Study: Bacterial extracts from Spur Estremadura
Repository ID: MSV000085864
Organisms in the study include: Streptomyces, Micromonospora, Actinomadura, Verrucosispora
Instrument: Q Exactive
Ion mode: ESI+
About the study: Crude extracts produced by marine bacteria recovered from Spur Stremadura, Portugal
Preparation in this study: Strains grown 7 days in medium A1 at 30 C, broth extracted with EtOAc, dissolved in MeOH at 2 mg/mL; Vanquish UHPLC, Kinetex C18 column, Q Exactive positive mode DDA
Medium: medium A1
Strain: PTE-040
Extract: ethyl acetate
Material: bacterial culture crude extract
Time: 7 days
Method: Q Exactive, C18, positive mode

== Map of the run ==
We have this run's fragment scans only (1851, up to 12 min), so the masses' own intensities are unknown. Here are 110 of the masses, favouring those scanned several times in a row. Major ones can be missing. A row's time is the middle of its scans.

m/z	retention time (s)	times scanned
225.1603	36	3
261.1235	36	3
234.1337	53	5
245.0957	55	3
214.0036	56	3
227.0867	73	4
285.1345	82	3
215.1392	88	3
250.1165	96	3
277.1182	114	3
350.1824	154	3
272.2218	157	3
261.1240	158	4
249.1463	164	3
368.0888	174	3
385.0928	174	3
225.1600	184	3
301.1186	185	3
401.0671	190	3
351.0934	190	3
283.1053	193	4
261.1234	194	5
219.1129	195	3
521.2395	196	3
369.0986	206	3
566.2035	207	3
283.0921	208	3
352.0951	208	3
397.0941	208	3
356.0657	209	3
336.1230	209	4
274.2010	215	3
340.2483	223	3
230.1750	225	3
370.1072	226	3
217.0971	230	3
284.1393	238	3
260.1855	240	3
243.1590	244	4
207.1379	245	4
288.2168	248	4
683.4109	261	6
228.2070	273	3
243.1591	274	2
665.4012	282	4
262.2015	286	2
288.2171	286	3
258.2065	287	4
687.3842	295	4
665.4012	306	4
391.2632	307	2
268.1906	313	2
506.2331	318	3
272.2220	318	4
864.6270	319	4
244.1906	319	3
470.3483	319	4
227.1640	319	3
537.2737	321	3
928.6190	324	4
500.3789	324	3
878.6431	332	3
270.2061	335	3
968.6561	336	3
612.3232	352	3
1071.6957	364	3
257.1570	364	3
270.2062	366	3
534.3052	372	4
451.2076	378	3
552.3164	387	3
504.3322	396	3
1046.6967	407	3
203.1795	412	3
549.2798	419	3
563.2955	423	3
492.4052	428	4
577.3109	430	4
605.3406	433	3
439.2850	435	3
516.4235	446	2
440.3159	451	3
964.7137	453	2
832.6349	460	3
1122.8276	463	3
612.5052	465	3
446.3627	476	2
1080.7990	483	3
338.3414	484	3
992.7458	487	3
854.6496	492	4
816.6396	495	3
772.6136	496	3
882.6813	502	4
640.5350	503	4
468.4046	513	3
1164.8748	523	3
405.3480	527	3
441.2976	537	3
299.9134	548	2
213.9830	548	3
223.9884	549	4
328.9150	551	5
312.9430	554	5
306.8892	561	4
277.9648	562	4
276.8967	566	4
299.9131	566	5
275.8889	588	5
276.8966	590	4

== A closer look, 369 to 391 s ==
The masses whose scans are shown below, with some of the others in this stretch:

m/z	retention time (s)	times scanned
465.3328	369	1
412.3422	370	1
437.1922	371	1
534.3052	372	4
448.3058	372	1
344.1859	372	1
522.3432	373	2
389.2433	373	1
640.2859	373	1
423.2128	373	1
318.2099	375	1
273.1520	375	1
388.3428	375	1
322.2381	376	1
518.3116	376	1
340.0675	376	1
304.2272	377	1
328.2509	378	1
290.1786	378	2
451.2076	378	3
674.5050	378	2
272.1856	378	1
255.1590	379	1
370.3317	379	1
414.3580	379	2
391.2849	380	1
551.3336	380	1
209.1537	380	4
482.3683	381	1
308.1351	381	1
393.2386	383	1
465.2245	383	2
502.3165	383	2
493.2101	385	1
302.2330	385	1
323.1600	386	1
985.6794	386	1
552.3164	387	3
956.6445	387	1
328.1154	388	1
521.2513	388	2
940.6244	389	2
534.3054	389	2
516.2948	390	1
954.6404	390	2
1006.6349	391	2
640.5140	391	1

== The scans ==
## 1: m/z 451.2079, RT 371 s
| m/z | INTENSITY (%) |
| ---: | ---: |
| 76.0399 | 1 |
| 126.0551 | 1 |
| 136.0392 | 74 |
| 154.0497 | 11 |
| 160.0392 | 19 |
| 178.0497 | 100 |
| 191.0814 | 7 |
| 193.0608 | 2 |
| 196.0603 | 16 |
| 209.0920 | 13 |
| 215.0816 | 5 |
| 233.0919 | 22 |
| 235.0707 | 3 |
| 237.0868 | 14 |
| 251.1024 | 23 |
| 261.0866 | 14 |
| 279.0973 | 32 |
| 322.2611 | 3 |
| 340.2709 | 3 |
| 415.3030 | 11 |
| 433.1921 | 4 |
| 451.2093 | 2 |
C22H31N2O8+; most likely C22H30N2O8 as [M+H]+. No structure assigned. Confidence 0.98.
Annotated peaks:
- 451.2093 = C22H31N2O8+ precursor
- 279.0973 = C13H15N2O5+
- 261.0866 = C13H13N2O4+
- 251.1024 = C12H15N2O4+
- 237.0868 = C11H13N2O4+
- 233.0919 = C12H13N2O3+
- 215.0816 = C12H11N2O2+
- 209.0920 = C10H13N2O3+
- 196.0603 = C9H10NO4+
- 191.0814 = C10H11N2O2+
- 178.0497 = C9H8NO3+
- 160.0392 = C9H6NO2+
- 154.0497 = C7H8NO3+
- 136.0392 = C7H6NO2+

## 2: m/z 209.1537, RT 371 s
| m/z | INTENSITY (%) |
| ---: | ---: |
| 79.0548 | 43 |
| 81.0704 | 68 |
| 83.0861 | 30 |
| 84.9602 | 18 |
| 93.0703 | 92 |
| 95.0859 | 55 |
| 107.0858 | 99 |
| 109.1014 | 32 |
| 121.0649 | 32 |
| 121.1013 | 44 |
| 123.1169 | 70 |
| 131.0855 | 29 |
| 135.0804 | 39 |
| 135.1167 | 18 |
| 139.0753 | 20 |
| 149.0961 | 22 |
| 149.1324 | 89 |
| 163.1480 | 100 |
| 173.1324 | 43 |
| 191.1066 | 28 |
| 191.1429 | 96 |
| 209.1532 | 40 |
Composition C13H21O2+; not identified further. Confidence 1.00.
Annotated peaks:
- 209.1532 = C13H21O2+ precursor
- 191.1429 = C13H19O+ (H2O lost)
- 173.1324 = C13H17+ (2 H2O lost)
- 163.1480 = C12H19+ (CH2O2 lost)
- 149.1324 = C11H17+ (C2H4O2 lost)
- 149.0961 = C10H13O+ (C3H8O lost)
- 139.0753 = C8H11O2+ (C5H10 lost)
- 135.1167 = C10H15+ (C3H6O2 lost)
- 135.0804 = C9H11O+ (C4H10O lost)
- 131.0855 = C10H11+
- 123.1169 = C9H15+ (C4H6O2 lost)
- 121.1013 = C9H13+ (C4H8O2 lost)
- 121.0649 = C8H9O+ (C5H12O lost)
- 109.1014 = C8H13+
- 107.0858 = C8H11+
- 95.0859 = C7H11+
- 93.0703 = C7H9+
- 83.0861 = C6H11+
- 81.0704 = C6H9+
- 79.0548 = C6H7+

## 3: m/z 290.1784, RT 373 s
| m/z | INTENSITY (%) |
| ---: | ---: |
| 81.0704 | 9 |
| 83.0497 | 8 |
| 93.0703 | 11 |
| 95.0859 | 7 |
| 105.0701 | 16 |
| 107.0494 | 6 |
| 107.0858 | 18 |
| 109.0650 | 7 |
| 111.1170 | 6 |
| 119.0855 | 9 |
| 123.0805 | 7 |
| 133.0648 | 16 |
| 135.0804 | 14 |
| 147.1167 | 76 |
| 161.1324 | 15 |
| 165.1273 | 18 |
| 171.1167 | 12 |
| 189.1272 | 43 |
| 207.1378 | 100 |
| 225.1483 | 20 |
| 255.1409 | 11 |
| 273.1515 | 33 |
C14H28NO3S+; most likely C14H24O3S as [M+NH4]+. No structure assigned. Confidence 0.98.
Annotated peaks:
- 273.1515 = C14H25O3S+ (NH3 lost)
- 255.1409 = C14H23O2S+ (H2O + NH3 lost)
- 225.1483 = C13H21O3+
- 207.1378 = C13H19O2+
- 189.1272 = C13H17O+
- 171.1167 = C13H15+
- 165.1273 = C11H17O+
- 161.1324 = C12H17+
- 147.1167 = C11H15+
- 135.0804 = C9H11O+
- 133.0648 = C9H9O+
- 123.0805 = C8H11O+
- 119.0855 = C9H11+
- 111.1170 = C8H15+
- 109.0650 = C7H9O+
- 107.0858 = C8H11+
- 107.0494 = C7H7O+
- 105.0701 = C8H9+
- 95.0859 = C7H11+
- 93.0703 = C7H9+
- 83.0497 = C5H7O+
- 81.0704 = C6H9+

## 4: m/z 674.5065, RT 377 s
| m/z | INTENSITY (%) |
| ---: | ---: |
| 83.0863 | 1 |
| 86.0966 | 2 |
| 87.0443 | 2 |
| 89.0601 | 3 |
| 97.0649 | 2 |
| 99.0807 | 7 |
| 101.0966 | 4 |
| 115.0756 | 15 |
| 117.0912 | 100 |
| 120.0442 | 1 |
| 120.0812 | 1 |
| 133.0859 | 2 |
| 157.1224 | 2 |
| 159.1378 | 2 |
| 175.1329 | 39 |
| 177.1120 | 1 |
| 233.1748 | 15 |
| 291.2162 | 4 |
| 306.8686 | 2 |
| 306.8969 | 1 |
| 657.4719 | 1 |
Likely PPG (11), CC(O)COC(C)COC(C)COC(C)COC(C)COC(C)COC(C)COC(C)COC(C)COC(C)COC(C)CO (C33H68O12, [M+NH4]+). Confidence 0.71. Class: Organooxygen compounds.
Annotated peaks:
- 233.1748 = C12H25O4+
- 175.1329 = C9H19O3+
- 117.0912 = C6H13O2+
- 115.0756 = C6H11O2+
- 99.0807 = C6H11O+
Possible structures for C33H68O12 [M+NH4]+ (probability):
- 0.71 PPG (11), CC(O)COC(C)COC(C)COC(C)COC(C)COC(C)COC(C)COC(C)COC(C)COC(C)COC(C)CO
- 0.29 other

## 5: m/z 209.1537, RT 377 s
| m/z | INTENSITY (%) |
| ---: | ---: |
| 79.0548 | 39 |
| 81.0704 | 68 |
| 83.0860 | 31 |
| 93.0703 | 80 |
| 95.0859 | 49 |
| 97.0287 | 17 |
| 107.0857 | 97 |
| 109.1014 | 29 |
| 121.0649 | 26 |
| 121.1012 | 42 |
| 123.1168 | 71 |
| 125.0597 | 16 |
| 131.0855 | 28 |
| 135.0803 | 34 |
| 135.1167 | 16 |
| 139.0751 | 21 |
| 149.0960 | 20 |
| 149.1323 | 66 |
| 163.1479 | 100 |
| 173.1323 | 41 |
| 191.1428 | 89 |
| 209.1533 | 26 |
Composition C13H21O2+; not identified further. Confidence 1.00.
Annotated peaks:
- 209.1533 = C13H21O2+ precursor
- 191.1428 = C13H19O+ (H2O lost)
- 173.1323 = C13H17+ (2 H2O lost)
- 163.1479 = C12H19+ (CH2O2 lost)
- 149.1323 = C11H17+ (C2H4O2 lost)
- 149.0960 = C10H13O+ (C3H8O lost)
- 139.0751 = C8H11O2+ (C5H10 lost)
- 135.1167 = C10H15+ (C3H6O2 lost)
- 135.0803 = C9H11O+ (C4H10O lost)
- 131.0855 = C10H11+
- 125.0597 = C7H9O2+ (C6H12 lost)
- 123.1168 = C9H15+ (C4H6O2 lost)
- 121.1012 = C9H13+ (C4H8O2 lost)
- 121.0649 = C8H9O+ (C5H12O lost)
- 109.1014 = C8H13+
- 107.0857 = C8H11+
- 97.0287 = C5H5O2+
- 95.0859 = C7H11+
- 93.0703 = C7H9+
- 83.0860 = C6H11+
- 81.0704 = C6H9+
- 79.0548 = C6H7+

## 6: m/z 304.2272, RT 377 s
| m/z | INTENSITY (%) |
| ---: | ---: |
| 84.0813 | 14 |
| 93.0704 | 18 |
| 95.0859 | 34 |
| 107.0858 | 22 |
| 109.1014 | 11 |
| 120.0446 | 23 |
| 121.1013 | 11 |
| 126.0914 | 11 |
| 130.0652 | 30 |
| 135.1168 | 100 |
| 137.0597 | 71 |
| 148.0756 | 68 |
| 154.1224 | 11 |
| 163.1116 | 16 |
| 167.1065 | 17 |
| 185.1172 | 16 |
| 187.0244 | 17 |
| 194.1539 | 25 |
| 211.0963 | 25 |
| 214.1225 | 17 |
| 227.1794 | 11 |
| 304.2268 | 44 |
Composition C19H30NO2+; not identified further. Confidence 0.97.
Annotated peaks:
- 304.2268 = C19H30NO2+ precursor
- 227.1794 = C17H23+ (C2H7NO2 lost)
- 194.1539 = C12H20NO+
- 167.1065 = C10H15O2+
- 163.1116 = C11H15O+
- 154.1224 = C9H16NO+
- 148.0756 = C9H10NO+
- 137.0597 = C8H9O2+
- 135.1168 = C10H15+
- 130.0652 = C9H8N+
- 126.0914 = C7H12NO+
- 121.1013 = C9H13+
- 120.0446 = C7H6NO+
- 109.1014 = C8H13+
- 107.0858 = C8H11+
- 95.0859 = C7H11+
- 93.0704 = C7H9+
- 84.0813 = C5H10N+

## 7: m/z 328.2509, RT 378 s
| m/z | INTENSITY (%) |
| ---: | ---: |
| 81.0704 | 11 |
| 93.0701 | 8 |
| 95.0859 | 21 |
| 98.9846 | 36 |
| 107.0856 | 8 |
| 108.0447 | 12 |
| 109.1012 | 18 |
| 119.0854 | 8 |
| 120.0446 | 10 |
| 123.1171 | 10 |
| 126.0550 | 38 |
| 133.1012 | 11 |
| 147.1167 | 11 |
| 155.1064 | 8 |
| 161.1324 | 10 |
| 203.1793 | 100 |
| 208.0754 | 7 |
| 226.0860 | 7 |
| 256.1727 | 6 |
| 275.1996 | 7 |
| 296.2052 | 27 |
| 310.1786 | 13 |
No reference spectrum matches. No confident formula. Small ions: 126.0550 C6H8NO2+, 123.1171 C9H15+, 119.0854 C9H11+, 109.1012 C8H13+, 108.0447 C6H6NO+, 107.0856 C8H11+, 95.0859 C7H11+, 93.0701 C7H9+, 81.0704 C6H9+.

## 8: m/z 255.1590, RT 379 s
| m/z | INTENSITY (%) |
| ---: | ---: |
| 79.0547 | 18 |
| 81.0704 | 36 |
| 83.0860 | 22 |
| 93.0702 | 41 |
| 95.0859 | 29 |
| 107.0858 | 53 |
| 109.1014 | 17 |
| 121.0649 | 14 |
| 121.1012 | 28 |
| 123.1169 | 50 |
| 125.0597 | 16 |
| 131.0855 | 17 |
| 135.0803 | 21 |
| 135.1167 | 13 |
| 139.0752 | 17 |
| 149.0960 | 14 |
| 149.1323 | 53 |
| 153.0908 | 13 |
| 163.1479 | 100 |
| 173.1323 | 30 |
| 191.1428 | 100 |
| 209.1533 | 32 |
Composition C14H23O4+; not identified further. Confidence 1.00.
Annotated peaks:
- 209.1533 = C13H21O2+ (CH2O2 lost)
- 191.1428 = C13H19O+ (CH2O2 + H2O lost)
- 173.1323 = C13H17+
- 163.1479 = C12H19+ (C2H4O4 lost)
- 153.0908 = C9H13O2+
- 149.1323 = C11H17+
- 149.0960 = C10H13O+
- 139.0752 = C8H11O2+
- 135.1167 = C10H15+
- 135.0803 = C9H11O+
- 131.0855 = C10H11+
- 125.0597 = C7H9O2+
- 123.1169 = C9H15+
- 121.1012 = C9H13+
- 121.0649 = C8H9O+
- 109.1014 = C8H13+
- 107.0858 = C8H11+
- 95.0859 = C7H11+
- 93.0702 = C7H9+
- 83.0860 = C6H11+
- 81.0704 = C6H9+
- 79.0547 = C6H7+

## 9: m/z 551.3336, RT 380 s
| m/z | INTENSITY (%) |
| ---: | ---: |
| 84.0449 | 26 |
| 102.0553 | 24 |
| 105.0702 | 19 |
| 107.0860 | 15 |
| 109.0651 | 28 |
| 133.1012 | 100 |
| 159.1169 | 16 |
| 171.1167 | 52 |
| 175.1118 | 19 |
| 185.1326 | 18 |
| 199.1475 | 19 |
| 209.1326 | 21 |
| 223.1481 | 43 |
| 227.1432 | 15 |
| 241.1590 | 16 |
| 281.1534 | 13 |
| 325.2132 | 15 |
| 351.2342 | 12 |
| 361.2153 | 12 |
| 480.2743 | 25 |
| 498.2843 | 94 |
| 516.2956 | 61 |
Ion formula probably C29H47N2O8+. This ion alone may not settle the call. Confidence 0.77.
Annotated peaks:
- 516.2956 = C29H42NO7+ (H2O + NH3 lost)
- 498.2843 = C29H40NO6+ (2 H2O + NH3 lost)
- 480.2743 = C29H38NO5+
- 325.2132 = C17H29N2O4+
- 281.1534 = C19H21O2+
- 241.1590 = C17H21O+
- 227.1432 = C16H19O+
- 223.1481 = C17H19+
- 209.1326 = C16H17+
- 199.1475 = C15H19+
- 185.1326 = C14H17+
- 175.1118 = C12H15O+
- 171.1167 = C13H15+
- 159.1169 = C12H15+
- 133.1012 = C10H13+
- 109.0651 = C7H9O+
- 107.0860 = C8H11+
- 105.0702 = C8H9+
- 102.0553 = C4H8NO2+
- 84.0449 = C4H6NO+

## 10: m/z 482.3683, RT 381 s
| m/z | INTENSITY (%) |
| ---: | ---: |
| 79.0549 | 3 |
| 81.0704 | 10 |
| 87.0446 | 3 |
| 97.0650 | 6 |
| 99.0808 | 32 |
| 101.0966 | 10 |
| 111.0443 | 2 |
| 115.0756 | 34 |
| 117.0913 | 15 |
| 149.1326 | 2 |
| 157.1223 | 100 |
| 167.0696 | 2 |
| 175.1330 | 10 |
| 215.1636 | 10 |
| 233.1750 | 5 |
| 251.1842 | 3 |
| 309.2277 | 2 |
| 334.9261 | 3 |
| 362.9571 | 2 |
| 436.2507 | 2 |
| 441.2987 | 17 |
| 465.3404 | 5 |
C24H52NO8+; most likely C24H48O8 as [M+NH4]+. No structure assigned. Confidence 0.97.
Annotated peaks:
- 465.3404 = C24H49O8+ (NH3 lost)
- 233.1750 = C12H25O4+
- 215.1636 = C12H23O3+
- 175.1330 = C9H19O3+
- 157.1223 = C9H17O2+
- 117.0913 = C6H13O2+
- 115.0756 = C6H11O2+
- 101.0966 = C6H13O+
- 99.0808 = C6H11O+
- 97.0650 = C6H9O+
- 81.0704 = C6H9+
Possible structures for C24H48O8 [M+NH4]+ (probability):
- 0.16 C=CCOCC(C)OCC(C)OCC(C)OCC(C)OCC(C)OCC(C)OCC(C)O (in silico)
- 0.05 1,5,9,13,17,21,25,29-octaoxacyclodotriacontane, C1COCCCOCCCOCCCOCCCOCCCOCCCOCCCOC1
- 0.05 CCC(C)(C)C(=O)OCCCOCCCOCCCOCCCOCCCOCCCO
- 0.74 other

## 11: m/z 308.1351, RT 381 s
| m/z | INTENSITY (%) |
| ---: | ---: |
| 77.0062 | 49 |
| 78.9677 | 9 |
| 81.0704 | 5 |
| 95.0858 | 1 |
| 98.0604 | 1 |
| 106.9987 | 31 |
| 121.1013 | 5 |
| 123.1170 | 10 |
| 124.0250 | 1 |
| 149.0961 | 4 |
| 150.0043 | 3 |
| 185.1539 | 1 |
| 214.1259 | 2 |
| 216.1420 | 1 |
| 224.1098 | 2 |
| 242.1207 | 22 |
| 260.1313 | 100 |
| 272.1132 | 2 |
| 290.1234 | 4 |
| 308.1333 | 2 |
C13H26NO3S2+; most likely C13H25NO3S2 as [M+H]+. No structure assigned. Confidence 0.72.
Annotated peaks:
- 308.1333 = C13H26NO3S2+ precursor
- 260.1313 = C12H22NO3S+ (CH4S lost)
- 242.1207 = C12H20NO2S+
- 149.0961 = C10H13O+
- 123.1170 = C9H15+
- 121.1013 = C9H13+
- 106.9987 = C3H7S2+
- 81.0704 = C6H9+
- 78.9677 = CH3S2+
- 77.0062 = C2H5OS+
Possible structures for C13H25NO3S2 [M+H]+ (probability):
- 0.17 COCC(C)(C)C1OC1(C)CNC(=O)CCSSC
- 0.17 CCC(C)(CO)C1OC1(C)CNC(=O)CCSSC
- 0.66 other

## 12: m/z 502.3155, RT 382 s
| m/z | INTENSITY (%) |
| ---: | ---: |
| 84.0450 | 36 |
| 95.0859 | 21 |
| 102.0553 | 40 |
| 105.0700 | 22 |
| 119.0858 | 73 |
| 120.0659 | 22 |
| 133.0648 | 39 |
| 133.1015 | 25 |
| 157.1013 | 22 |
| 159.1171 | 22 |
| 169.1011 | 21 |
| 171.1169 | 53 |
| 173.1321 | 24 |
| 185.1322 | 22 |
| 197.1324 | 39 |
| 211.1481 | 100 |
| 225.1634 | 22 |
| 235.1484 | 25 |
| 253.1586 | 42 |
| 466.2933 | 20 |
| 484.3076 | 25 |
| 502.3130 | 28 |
Composition C29H44NO6+; not identified further. Confidence 0.98.
Annotated peaks:
- 502.3130 = C29H44NO6+ precursor
- 253.1586 = C18H21O+
- 235.1484 = C18H19+
- 225.1634 = C17H21+
- 211.1481 = C16H19+
- 197.1324 = C15H17+
- 185.1322 = C14H17+
- 173.1321 = C13H17+
- 171.1169 = C13H15+
- 169.1011 = C13H13+
- 159.1171 = C12H15+
- 157.1013 = C12H13+
- 133.1015 = C10H13+
- 133.0648 = C9H9O+
- 120.0659 = C4H10NO3+
- 119.0858 = C9H11+
- 105.0700 = C8H9+
- 102.0553 = C4H8NO2+
- 95.0859 = C7H11+
- 84.0450 = C4H6NO+

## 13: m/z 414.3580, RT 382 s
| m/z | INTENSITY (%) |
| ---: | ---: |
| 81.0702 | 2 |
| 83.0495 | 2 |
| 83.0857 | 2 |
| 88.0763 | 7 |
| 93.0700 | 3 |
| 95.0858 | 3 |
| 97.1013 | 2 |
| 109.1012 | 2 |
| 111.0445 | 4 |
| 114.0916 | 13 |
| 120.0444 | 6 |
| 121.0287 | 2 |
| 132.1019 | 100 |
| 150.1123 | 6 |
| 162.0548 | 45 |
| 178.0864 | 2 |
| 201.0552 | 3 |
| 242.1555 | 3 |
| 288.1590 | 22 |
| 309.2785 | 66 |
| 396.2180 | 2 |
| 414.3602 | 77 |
Composition C24H48NO4+; not identified further. Confidence 1.00. Class: Fatty Acyls.
Annotated peaks:
- 414.3602 = C24H48NO4+ precursor
- 309.2785 = C20H37O2+
- 150.1123 = C6H16NO3+
- 132.1019 = C6H14NO2+
- 120.0444 = C7H6NO+
- 114.0916 = C6H12NO+
- 88.0763 = C4H10NO+

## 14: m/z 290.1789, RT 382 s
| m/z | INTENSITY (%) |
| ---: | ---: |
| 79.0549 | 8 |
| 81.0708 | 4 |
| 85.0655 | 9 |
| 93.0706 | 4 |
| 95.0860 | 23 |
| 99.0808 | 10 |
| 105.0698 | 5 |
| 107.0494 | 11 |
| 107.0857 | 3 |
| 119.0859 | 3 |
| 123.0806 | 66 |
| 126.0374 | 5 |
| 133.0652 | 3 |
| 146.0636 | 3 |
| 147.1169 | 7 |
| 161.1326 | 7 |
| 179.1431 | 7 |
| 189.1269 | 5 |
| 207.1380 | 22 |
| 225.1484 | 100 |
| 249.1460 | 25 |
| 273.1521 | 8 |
C14H28NO3S+; most likely C14H24O3S as [M+NH4]+. No structure assigned. A better scan would help confirm this. Confidence 0.85.
Annotated peaks:
- 273.1521 = C14H25O3S+ (NH3 lost)
- 225.1484 = C13H21O3+
- 207.1380 = C13H19O2+
- 189.1269 = C13H17O+
- 179.1431 = C12H19O+
- 161.1326 = C12H17+
- 147.1169 = C11H15+
- 123.0806 = C8H11O+
- 107.0494 = C7H7O+
- 105.0698 = C8H9+
- 99.0808 = C6H11O+
- 95.0860 = C7H11+
- 85.0655 = C5H9O+
- 79.0549 = C6H7+

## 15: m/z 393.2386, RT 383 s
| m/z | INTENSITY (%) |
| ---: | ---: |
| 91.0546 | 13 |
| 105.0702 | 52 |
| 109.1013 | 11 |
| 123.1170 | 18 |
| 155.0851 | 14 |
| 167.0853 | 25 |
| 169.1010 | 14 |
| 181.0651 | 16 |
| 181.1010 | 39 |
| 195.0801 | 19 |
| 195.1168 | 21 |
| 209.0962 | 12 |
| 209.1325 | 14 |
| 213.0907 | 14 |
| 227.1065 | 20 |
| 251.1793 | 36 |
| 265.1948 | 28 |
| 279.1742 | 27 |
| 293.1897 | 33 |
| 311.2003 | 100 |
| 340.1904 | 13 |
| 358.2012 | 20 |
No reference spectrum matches. Formula candidates: C21H33N2O5+ 0.66. The first would be C21H32N2O5 as [M+H]+. If C21H33N2O5+: assigned ions: 358.2012 C21H28NO4+, 340.1904 C21H26NO3+, 279.1742 C20H23O+, 265.1948 C20H25+, 251.1793 C19H23+, 213.0907 C14H13O2+, 209.1325 C16H17+, 209.0962 C15H13O+, 195.1168 C15H15+, 195.0801 C14H11O+, 181.1010 C14H13+, 181.0651 C13H9O+, 169.1010 C13H13+, 167.0853 C13H11+, 155.0851 C12H11+, 123.1170 C9H15+, 109.1013 C8H13+, 105.0702 C8H9+, 91.0546 C7H7+. Neutral losses: H2O + NH3 to 358.2012.

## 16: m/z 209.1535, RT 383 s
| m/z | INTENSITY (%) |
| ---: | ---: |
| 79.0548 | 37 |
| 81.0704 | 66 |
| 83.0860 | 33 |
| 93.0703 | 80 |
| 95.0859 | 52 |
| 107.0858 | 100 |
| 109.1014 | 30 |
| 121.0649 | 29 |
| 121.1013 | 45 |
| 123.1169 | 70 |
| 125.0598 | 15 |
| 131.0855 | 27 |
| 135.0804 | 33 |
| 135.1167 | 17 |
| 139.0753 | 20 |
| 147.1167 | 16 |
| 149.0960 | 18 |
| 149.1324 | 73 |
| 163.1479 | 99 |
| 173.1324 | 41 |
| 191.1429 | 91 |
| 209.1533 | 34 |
Composition C13H21O2+; not identified further. Confidence 1.00.
Annotated peaks:
- 209.1533 = C13H21O2+ precursor
- 191.1429 = C13H19O+ (H2O lost)
- 173.1324 = C13H17+ (2 H2O lost)
- 163.1479 = C12H19+ (CH2O2 lost)
- 149.1324 = C11H17+ (C2H4O2 lost)
- 149.0960 = C10H13O+ (C3H8O lost)
- 147.1167 = C11H15+ (C2H6O2 lost)
- 139.0753 = C8H11O2+ (C5H10 lost)
- 135.1167 = C10H15+ (C3H6O2 lost)
- 135.0804 = C9H11O+ (C4H10O lost)
- 131.0855 = C10H11+
- 125.0598 = C7H9O2+ (C6H12 lost)
- 123.1169 = C9H15+ (C4H6O2 lost)
- 121.1013 = C9H13+ (C4H8O2 lost)
- 121.0649 = C8H9O+ (C5H12O lost)
- 109.1014 = C8H13+
- 107.0858 = C8H11+
- 95.0859 = C7H11+
- 93.0703 = C7H9+
- 83.0860 = C6H11+
- 81.0704 = C6H9+
- 79.0548 = C6H7+

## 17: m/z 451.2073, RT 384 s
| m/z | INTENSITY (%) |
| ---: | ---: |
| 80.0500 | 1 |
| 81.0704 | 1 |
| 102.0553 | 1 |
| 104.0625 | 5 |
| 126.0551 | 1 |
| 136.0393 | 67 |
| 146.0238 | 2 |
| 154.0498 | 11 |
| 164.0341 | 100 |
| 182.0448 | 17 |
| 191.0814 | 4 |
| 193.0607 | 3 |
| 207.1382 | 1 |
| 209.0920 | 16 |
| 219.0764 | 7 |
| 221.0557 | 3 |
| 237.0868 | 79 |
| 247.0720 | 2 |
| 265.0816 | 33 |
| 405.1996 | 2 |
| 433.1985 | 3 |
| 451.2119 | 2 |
C22H31N2O8+; most likely C22H30N2O8 as [M+H]+. No structure assigned. Confidence 0.99. Class: Benzene and substituted derivatives.
Annotated peaks:
- 451.2119 = C22H31N2O8+ precursor
- 265.0816 = C12H13N2O5+
- 237.0868 = C11H13N2O4+
- 219.0764 = C11H11N2O3+
- 209.0920 = C10H13N2O3+
- 191.0814 = C10H11N2O2+
- 182.0448 = C8H8NO4+
- 164.0341 = C8H6NO3+
- 154.0498 = C7H8NO3+
- 136.0393 = C7H6NO2+
Possible structures for C22H30N2O8 [M+H]+ (probability):
- 0.16 Urauchimycin A, CCC(C)CC1C(=O)OC(C)C(NC(=O)c2cccc(NC=O)c2O)C(=O)OC(C)C1O
- 0.11 Urauchimycin B, CC(C)CCC1C(=O)OC(C)C(NC(=O)c2cccc(NC=O)c2O)C(=O)OC(C)C1O
- 0.07 Kitamycin C, CCCCCC1C(=O)OC(C)C(NC(=O)c2cccc(NC=O)c2O)C(=O)OC(C)C1O
- 0.66 other

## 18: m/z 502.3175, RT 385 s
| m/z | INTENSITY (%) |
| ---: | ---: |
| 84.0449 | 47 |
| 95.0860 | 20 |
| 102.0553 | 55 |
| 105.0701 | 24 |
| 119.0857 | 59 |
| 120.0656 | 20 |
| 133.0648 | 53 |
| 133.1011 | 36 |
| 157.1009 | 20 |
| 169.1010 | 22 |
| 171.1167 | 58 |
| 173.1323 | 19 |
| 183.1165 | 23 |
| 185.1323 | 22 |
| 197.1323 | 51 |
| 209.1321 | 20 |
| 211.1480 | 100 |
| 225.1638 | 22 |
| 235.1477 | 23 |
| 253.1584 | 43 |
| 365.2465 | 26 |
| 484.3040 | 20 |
Composition C29H44NO6+; not identified further. Confidence 0.98.
Annotated peaks:
- 484.3040 = C29H42NO5+ (H2O lost)
- 365.2465 = C25H33O2+
- 253.1584 = C18H21O+
- 235.1477 = C18H19+
- 225.1638 = C17H21+
- 211.1480 = C16H19+
- 209.1321 = C16H17+
- 197.1323 = C15H17+
- 185.1323 = C14H17+
- 183.1165 = C14H15+
- 173.1323 = C13H17+
- 171.1167 = C13H15+
- 169.1010 = C13H13+
- 157.1009 = C12H13+
- 133.1011 = C10H13+
- 133.0648 = C9H9O+
- 120.0656 = C4H10NO3+
- 119.0857 = C9H11+
- 105.0701 = C8H9+
- 102.0553 = C4H8NO2+
- 95.0860 = C7H11+
- 84.0449 = C4H6NO+

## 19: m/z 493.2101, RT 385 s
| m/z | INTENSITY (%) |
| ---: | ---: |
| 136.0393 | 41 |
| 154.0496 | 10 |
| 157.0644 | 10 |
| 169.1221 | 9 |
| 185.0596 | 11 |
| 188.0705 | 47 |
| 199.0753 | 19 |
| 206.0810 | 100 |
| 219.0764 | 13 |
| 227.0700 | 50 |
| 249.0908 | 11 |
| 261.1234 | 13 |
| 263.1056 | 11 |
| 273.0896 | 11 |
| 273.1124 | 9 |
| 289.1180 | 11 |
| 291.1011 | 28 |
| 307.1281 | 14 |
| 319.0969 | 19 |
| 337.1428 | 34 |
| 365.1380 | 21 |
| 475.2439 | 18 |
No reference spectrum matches. No confident formula. Small ions: 169.1221 C10H17O2+, 154.0496 C7H8NO3+.

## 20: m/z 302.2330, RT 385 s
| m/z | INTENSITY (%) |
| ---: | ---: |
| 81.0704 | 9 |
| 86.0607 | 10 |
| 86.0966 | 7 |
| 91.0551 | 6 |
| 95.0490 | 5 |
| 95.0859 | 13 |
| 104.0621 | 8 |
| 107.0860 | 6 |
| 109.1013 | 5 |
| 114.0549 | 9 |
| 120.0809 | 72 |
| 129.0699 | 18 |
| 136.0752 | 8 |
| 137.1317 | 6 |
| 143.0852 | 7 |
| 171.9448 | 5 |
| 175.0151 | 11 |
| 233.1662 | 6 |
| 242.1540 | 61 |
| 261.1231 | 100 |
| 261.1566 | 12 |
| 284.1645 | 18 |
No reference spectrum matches. No confident formula. Small ions: 114.0549 C5H8NO2+, 109.1013 C8H13+, 95.0859 C7H11+, 86.0966 C5H12N+, 81.0704 C6H9+.

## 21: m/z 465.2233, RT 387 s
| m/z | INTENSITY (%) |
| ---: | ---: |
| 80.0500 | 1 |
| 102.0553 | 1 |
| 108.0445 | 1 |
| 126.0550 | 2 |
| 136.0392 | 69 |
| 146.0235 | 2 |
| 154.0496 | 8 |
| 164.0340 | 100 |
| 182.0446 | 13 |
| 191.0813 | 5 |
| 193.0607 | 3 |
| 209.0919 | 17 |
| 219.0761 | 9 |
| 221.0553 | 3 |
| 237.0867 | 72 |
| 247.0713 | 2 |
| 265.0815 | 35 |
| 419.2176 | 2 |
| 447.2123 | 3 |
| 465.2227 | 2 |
C23H33N2O8+; most likely C23H32N2O8 as [M+H]+. No structure assigned. Confidence 0.98. Class: Benzene and substituted derivatives.
Annotated peaks:
- 465.2227 = C23H33N2O8+ precursor
- 265.0815 = C12H13N2O5+
- 237.0867 = C11H13N2O4+
- 219.0761 = C11H11N2O3+
- 209.0919 = C10H13N2O3+
- 191.0813 = C10H11N2O2+
- 182.0446 = C8H8NO4+
- 164.0340 = C8H6NO3+
- 154.0496 = C7H8NO3+
- 136.0392 = C7H6NO2+

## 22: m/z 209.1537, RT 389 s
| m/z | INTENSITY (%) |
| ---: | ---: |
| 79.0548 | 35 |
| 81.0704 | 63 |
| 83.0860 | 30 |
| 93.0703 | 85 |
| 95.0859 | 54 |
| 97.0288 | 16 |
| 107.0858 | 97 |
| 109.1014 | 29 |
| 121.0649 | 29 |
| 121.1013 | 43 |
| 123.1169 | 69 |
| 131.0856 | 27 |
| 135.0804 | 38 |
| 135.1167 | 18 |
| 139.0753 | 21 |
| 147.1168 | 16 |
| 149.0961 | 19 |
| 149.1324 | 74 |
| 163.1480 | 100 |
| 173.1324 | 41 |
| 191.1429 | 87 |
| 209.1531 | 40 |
Composition C13H21O2+; not identified further. Confidence 1.00.
Annotated peaks:
- 209.1531 = C13H21O2+ precursor
- 191.1429 = C13H19O+ (H2O lost)
- 173.1324 = C13H17+ (2 H2O lost)
- 163.1480 = C12H19+ (CH2O2 lost)
- 149.1324 = C11H17+ (C2H4O2 lost)
- 149.0961 = C10H13O+ (C3H8O lost)
- 147.1168 = C11H15+ (C2H6O2 lost)
- 139.0753 = C8H11O2+ (C5H10 lost)
- 135.1167 = C10H15+ (C3H6O2 lost)
- 135.0804 = C9H11O+ (C4H10O lost)
- 131.0856 = C10H11+
- 123.1169 = C9H15+ (C4H6O2 lost)
- 121.1013 = C9H13+ (C4H8O2 lost)
- 121.0649 = C8H9O+ (C5H12O lost)
- 109.1014 = C8H13+
- 107.0858 = C8H11+
- 97.0288 = C5H5O2+
- 95.0859 = C7H11+
- 93.0703 = C7H9+
- 83.0860 = C6H11+
- 81.0704 = C6H9+
- 79.0548 = C6H7+

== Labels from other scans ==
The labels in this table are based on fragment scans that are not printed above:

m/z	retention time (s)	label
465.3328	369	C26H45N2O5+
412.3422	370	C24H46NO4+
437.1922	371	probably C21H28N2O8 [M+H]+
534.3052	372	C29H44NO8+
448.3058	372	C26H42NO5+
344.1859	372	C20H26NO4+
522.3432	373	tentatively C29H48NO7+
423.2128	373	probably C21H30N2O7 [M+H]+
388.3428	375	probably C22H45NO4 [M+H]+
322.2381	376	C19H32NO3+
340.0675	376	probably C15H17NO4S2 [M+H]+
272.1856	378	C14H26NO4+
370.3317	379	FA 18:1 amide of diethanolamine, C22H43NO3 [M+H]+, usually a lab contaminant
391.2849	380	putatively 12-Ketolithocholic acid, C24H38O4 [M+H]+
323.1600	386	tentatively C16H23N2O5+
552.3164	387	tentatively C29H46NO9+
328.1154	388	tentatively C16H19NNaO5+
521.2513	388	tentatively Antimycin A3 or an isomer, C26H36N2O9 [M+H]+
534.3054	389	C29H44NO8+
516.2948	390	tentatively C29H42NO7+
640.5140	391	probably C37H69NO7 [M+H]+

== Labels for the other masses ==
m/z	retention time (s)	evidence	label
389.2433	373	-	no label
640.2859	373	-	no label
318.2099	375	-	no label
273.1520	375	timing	probably [M+H]+ of the molecule that gives 290.1786 (C14H24O3S)
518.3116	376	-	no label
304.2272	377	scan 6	C19H30NO2+
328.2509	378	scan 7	no label
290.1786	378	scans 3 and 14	probably C14H24O3S [M+NH4]+
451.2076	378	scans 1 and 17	probably C22H30N2O8 [M+H]+
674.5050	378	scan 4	likely PPG (11), C33H68O12 [M+NH4]+, usually a lab contaminant
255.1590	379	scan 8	C14H23O4+
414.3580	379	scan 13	C24H48NO4+
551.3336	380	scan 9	tentatively C29H47N2O8+
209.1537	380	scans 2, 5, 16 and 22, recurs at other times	C13H21O2+ (perhaps background, or a peak's tail)
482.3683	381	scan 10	probably C24H48O8 [M+NH4]+
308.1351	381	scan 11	probably C13H25NO3S2 [M+H]+
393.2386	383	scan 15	no label
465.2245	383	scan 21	probably C23H32N2O8 [M+H]+
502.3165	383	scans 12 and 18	C29H44NO6+
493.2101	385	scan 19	no label
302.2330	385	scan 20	no label
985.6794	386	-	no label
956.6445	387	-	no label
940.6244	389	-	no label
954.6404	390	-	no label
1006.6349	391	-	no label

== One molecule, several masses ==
- At 378 s, 2 masses probably come from one molecule, C14H24O3S: 290.1786 [M+NH4]+ and 273.1520 [M+H]+.